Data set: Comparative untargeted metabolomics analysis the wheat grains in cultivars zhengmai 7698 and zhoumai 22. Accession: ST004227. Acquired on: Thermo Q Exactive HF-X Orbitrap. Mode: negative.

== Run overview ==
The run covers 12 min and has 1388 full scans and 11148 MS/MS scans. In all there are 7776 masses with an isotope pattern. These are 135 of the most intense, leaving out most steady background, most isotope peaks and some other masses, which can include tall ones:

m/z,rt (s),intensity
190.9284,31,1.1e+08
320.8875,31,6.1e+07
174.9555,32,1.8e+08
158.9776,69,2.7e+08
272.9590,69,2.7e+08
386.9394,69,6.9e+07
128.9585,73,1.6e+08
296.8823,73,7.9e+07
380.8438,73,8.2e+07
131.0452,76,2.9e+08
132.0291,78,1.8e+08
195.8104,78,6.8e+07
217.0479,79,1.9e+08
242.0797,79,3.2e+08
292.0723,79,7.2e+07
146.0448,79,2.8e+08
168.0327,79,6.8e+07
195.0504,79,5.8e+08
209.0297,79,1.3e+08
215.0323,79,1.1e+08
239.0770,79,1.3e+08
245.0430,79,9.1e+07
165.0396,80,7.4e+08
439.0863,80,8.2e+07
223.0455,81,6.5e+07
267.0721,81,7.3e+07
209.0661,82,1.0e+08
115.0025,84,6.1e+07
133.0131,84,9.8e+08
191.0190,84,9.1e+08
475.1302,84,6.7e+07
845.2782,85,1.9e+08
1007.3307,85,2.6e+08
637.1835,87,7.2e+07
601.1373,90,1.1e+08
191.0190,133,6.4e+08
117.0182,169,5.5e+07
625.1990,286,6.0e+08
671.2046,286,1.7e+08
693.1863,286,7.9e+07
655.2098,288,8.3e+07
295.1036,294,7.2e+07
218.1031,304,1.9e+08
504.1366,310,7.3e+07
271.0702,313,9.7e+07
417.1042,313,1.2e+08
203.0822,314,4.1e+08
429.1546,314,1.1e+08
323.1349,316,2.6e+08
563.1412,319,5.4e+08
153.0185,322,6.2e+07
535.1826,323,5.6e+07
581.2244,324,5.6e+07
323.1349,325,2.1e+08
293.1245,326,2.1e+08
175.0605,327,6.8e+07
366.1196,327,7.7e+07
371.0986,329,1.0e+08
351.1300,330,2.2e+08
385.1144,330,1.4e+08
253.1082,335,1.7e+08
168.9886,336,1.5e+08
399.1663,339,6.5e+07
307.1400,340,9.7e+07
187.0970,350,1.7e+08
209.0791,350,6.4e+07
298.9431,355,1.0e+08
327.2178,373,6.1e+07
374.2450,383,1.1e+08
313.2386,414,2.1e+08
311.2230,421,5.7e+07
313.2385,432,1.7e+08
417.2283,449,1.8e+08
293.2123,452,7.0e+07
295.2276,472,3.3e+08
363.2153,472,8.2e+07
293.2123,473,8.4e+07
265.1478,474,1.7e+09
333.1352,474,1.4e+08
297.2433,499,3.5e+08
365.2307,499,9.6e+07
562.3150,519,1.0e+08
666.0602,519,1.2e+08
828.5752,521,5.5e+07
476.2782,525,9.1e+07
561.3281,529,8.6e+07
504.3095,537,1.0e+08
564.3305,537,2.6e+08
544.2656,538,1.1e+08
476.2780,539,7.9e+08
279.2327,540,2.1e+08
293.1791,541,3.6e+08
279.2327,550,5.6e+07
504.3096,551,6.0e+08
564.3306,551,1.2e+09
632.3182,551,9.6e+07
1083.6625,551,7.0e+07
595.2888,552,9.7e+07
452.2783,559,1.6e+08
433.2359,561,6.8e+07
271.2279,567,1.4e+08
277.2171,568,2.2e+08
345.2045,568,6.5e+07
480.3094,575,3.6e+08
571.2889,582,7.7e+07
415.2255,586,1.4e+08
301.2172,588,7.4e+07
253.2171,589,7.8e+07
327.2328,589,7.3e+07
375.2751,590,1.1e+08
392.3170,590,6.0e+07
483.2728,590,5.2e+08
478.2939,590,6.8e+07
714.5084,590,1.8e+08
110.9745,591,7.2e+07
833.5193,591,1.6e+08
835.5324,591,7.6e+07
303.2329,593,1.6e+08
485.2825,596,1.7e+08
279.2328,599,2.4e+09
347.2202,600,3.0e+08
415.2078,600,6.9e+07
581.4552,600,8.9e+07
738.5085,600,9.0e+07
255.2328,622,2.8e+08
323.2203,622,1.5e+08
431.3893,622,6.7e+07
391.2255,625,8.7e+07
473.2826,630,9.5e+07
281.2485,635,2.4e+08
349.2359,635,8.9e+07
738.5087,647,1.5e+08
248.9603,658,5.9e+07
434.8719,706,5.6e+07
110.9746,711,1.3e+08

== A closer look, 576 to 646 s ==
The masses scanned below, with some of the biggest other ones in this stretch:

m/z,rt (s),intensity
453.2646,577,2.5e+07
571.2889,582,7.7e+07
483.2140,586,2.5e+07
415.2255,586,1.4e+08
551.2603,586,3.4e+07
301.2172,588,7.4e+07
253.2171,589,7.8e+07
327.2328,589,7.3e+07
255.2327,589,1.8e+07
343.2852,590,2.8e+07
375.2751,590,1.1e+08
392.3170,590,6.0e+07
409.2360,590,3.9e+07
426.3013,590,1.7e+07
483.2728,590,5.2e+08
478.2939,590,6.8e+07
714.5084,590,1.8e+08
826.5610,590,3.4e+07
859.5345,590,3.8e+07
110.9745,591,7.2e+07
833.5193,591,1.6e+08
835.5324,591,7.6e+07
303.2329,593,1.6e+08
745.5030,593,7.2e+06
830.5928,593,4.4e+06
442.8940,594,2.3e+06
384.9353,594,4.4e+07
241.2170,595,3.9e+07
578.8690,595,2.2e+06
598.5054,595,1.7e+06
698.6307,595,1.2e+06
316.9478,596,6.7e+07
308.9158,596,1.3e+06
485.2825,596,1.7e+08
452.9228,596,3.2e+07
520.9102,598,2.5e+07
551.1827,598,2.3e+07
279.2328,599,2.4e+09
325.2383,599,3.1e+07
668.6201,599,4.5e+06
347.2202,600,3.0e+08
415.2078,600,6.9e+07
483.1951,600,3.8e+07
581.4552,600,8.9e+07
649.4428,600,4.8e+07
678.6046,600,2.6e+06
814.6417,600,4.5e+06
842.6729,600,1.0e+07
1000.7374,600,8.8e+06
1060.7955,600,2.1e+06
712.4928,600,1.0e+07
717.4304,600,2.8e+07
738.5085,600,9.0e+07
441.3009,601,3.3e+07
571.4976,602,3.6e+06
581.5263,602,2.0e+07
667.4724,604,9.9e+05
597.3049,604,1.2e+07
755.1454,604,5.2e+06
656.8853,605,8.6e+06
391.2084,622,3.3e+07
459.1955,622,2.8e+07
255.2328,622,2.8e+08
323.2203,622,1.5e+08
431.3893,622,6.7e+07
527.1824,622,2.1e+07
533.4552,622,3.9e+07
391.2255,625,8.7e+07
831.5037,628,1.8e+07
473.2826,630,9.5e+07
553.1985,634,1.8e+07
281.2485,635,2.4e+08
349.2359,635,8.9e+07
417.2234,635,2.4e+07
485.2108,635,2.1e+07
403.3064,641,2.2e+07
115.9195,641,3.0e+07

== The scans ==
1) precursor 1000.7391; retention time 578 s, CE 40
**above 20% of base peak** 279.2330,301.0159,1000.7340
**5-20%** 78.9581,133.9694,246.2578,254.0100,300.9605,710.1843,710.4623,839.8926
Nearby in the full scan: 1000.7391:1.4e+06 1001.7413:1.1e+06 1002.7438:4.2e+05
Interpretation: Best ion formula, uncertain: C59H103NO9P-. This scan alone may not settle the call.

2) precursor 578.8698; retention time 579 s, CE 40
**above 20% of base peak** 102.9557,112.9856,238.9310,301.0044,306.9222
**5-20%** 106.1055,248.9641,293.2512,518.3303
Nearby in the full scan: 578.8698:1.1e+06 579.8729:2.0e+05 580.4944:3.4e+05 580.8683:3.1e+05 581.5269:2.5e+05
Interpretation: Reads as inorganic or metal-containing ion.

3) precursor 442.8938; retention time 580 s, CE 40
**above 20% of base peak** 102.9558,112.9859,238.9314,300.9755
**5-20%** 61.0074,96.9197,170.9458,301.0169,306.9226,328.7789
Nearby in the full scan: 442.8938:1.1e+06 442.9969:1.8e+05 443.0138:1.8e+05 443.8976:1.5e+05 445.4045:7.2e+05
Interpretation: Reads as inorganic or metal-containing ion.

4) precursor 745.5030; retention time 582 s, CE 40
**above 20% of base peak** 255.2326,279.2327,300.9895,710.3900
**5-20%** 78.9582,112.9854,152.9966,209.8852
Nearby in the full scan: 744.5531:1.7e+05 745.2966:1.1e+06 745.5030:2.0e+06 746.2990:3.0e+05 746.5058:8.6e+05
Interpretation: The ion is C40H74O10P-.

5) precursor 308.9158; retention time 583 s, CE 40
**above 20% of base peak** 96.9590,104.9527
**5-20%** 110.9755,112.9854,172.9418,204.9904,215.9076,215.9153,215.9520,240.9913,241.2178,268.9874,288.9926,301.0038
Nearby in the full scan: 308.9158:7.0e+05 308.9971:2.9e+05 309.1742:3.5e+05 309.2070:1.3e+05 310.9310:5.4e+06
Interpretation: Reads as inorganic or metal-containing ion. The spectrum may be mixed.

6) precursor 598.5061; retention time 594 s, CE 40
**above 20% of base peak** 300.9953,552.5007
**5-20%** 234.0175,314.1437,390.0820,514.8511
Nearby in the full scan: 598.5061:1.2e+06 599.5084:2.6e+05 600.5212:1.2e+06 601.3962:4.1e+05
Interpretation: Best ion formula, uncertain: C35H68NO6-. Some main peaks are unassigned, so the spectrum may be mixed.

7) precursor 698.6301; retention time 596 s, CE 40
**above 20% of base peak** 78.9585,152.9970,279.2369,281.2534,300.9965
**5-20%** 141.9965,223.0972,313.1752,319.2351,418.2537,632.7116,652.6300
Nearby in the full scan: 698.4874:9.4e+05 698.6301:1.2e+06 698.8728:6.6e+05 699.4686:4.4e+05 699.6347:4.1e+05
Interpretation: Best ion formula, uncertain: C42H84NO6-. Some main peaks are unassigned, so the spectrum may be mixed. The spectrum may be mixed.

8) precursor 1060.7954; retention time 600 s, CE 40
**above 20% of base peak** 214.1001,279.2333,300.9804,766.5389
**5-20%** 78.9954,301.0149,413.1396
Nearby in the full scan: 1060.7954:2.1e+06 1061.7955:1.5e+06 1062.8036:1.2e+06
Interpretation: Best ion formula, uncertain: C62H111NO10P-.

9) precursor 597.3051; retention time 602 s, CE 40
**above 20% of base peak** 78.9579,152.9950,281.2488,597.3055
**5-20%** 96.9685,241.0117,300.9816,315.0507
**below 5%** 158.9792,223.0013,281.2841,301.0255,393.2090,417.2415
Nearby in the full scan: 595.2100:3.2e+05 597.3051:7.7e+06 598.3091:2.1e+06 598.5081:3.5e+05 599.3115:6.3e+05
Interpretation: LPI 18:1, C27H51O12P, [M-H]- (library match). The chain is known only by its carbons and double bonds. (lysophosphatidylinositol).
Peak assignments: m/z 78.9579 O3P-; m/z 96.9685 H2O4P-; m/z 152.9950 C3H6O5P-; m/z 597.3055 precursor

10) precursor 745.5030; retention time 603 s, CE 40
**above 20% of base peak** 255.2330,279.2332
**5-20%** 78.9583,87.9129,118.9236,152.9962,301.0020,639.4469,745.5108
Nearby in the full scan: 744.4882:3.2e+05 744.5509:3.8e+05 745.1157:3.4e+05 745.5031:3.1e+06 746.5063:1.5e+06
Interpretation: The ion is C40H74O10P-. This scan alone may not settle the call.

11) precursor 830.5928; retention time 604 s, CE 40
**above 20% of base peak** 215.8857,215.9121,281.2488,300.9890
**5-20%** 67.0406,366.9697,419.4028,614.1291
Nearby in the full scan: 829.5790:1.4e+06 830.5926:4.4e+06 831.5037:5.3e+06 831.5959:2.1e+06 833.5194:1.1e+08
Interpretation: Best ion formula, uncertain: C45H85NO10P-.

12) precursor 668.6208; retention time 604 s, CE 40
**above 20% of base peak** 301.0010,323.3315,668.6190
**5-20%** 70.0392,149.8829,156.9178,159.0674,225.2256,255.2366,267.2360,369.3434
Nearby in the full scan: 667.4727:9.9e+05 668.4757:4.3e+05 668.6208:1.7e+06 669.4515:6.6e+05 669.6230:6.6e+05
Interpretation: Best ion formula, uncertain: C41H82NO5-. This scan alone may not settle the call.

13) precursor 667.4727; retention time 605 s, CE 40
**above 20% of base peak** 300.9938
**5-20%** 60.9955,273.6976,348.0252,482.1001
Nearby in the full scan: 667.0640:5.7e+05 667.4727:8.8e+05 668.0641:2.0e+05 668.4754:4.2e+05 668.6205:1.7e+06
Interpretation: Best ion formula, uncertain: C38H68O7P-. This ion alone may not settle the call. Some main peaks are unassigned, so the spectrum may be mixed.

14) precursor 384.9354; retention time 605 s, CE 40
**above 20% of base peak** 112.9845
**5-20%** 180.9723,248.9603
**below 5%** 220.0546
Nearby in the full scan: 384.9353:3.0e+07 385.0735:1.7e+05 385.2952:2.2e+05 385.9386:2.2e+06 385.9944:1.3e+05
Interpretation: Likely salt cluster ion: C6O6F9Na2-.

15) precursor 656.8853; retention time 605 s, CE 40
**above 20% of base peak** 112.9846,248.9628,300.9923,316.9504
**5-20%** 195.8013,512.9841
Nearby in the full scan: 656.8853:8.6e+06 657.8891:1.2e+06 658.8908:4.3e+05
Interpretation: Reads as inorganic or metal-containing ion.

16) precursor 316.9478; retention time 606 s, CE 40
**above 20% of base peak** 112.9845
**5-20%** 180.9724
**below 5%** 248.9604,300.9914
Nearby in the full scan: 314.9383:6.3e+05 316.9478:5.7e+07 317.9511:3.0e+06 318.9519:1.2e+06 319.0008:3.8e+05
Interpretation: Likely salt cluster ion: C5HO6F6Na2-.

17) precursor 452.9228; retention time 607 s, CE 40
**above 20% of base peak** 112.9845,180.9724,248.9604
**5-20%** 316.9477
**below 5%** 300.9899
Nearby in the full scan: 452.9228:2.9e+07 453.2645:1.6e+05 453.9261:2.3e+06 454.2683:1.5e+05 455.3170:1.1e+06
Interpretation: Reads as inorganic or metal-containing ion.

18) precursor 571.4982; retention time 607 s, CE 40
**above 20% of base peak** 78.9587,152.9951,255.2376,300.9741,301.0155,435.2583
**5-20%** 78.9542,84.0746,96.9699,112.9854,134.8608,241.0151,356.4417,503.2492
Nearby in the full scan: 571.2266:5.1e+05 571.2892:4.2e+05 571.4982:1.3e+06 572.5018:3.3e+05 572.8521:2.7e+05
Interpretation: Best ion formula, uncertain: C34H68ClN2O2-. This ion alone may not settle the call. Some main peaks are unassigned, so the spectrum may be mixed.

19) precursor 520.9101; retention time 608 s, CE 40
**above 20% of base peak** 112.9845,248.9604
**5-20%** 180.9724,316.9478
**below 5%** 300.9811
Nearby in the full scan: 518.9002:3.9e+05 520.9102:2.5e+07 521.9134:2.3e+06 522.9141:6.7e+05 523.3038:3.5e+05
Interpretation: Reads as inorganic or metal-containing ion.

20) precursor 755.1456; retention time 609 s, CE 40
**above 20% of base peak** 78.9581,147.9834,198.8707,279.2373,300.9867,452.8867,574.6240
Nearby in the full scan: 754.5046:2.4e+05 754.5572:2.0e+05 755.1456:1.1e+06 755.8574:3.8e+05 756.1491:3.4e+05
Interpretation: Unassigned.

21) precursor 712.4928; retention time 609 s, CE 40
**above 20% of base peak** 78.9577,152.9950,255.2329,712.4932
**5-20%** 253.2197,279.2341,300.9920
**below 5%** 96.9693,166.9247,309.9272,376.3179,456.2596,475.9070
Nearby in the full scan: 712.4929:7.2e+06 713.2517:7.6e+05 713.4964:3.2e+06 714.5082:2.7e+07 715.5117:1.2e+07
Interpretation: Likely formula C39H72NO8P ([M-H]-, ion C39H71NO8P-).

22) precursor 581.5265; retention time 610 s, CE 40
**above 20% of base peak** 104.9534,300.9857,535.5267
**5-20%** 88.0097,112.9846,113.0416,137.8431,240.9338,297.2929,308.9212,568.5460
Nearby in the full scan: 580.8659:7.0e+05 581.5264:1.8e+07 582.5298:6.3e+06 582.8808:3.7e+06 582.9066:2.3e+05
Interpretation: Best ion formula, uncertain: C35H69N2O4-. This ion alone may not settle the call. Some main peaks are unassigned, so the spectrum may be mixed.

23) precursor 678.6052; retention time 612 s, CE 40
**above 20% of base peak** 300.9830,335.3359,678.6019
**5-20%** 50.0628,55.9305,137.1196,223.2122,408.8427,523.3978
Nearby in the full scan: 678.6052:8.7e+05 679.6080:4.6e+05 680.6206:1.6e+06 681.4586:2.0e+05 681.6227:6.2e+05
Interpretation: Best ion formula, uncertain: C42H80NO5-. This scan alone may not settle the call. Some main peaks are unassigned, so the spectrum may be mixed.

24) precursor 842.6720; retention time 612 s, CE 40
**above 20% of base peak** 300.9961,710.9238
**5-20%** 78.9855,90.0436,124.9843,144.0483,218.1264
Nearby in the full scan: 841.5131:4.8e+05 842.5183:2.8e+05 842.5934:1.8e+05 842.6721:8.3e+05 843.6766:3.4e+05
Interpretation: Best ion formula, uncertain: C48H92NO10-.

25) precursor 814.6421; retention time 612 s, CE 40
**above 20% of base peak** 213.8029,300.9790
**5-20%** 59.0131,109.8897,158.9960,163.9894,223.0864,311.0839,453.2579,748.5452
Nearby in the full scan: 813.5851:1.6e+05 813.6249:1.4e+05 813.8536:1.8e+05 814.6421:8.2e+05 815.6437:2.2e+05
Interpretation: Best ion formula, uncertain: C46H88NO10-. Some main peaks are unassigned, so the spectrum may be mixed.

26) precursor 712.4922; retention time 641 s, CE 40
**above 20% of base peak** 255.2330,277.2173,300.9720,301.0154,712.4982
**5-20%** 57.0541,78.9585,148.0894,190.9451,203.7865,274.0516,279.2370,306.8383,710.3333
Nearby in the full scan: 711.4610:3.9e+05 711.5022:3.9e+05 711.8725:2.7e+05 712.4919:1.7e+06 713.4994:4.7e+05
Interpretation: The ion is C39H71NO8P-.

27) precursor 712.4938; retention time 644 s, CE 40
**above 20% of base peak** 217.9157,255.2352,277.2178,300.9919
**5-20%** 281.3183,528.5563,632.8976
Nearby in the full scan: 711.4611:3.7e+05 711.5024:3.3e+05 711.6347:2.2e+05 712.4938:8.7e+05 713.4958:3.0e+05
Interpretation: Best ion formula, uncertain: C39H71NO8P-.

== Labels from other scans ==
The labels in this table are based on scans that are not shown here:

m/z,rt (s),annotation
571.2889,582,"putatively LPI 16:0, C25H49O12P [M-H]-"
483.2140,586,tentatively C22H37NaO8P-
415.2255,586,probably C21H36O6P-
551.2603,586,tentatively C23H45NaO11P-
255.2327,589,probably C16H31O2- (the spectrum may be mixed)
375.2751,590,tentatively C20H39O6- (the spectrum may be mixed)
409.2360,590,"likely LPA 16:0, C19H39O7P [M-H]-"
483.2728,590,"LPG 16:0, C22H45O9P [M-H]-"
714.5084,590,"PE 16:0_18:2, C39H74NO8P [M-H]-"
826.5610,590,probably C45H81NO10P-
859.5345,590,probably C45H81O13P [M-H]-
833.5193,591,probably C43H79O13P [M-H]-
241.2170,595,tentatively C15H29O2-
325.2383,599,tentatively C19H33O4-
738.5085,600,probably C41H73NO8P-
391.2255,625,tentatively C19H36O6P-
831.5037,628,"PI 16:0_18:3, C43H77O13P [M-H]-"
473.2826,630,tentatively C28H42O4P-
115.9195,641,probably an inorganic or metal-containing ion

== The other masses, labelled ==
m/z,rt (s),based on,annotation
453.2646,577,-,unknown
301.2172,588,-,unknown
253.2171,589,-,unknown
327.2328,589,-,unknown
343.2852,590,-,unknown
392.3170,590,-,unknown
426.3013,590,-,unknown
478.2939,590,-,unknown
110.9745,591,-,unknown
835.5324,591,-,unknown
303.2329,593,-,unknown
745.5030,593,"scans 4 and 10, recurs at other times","probably C40H74O10P- (perhaps background, or a peak's tail)"
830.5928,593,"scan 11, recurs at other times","tentatively C45H85NO10P- (perhaps background, or a peak's tail)"
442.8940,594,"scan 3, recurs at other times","probably an inorganic or metal-containing ion (perhaps background, or a peak's tail)"
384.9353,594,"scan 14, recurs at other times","probably a salt cluster ion (perhaps background, or a peak's tail)"
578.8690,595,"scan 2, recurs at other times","probably an inorganic or metal-containing ion (perhaps background, or a peak's tail)"
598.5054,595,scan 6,tentatively C35H68NO6- (the spectrum may be mixed)
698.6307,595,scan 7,tentatively C42H84NO6- (the spectrum may be mixed)
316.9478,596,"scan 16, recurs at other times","probably a salt cluster ion (perhaps background, or a peak's tail)"
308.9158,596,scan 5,probably an inorganic or metal-containing ion
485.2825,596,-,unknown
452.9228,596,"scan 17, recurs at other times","probably an inorganic or metal-containing ion (perhaps background, or a peak's tail)"
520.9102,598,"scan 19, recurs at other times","probably an inorganic or metal-containing ion (perhaps background, or a peak's tail)"
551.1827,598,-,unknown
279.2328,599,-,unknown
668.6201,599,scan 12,tentatively C41H82NO5-
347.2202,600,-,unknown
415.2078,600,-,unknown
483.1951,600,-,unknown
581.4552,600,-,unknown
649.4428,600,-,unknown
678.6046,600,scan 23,tentatively C42H80NO5- (the spectrum may be mixed)
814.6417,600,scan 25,tentatively C46H88NO10- (the spectrum may be mixed)
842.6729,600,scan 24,tentatively C48H92NO10-
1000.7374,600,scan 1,tentatively C59H103NO9P-
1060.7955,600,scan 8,tentatively C62H111NO10P-
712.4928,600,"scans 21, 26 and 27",probably C39H72NO8P [M-H]-
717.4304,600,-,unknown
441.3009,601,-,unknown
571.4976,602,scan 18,tentatively C34H68ClN2O2- (the spectrum may be mixed)
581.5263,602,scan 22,tentatively C35H69N2O4- (the spectrum may be mixed)
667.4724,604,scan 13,tentatively C38H68O7P- (the spectrum may be mixed)
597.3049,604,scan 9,"putatively LPI 18:1, C27H51O12P [M-H]-"
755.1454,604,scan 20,unknown
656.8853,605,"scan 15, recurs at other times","probably an inorganic or metal-containing ion (perhaps background, or a peak's tail)"
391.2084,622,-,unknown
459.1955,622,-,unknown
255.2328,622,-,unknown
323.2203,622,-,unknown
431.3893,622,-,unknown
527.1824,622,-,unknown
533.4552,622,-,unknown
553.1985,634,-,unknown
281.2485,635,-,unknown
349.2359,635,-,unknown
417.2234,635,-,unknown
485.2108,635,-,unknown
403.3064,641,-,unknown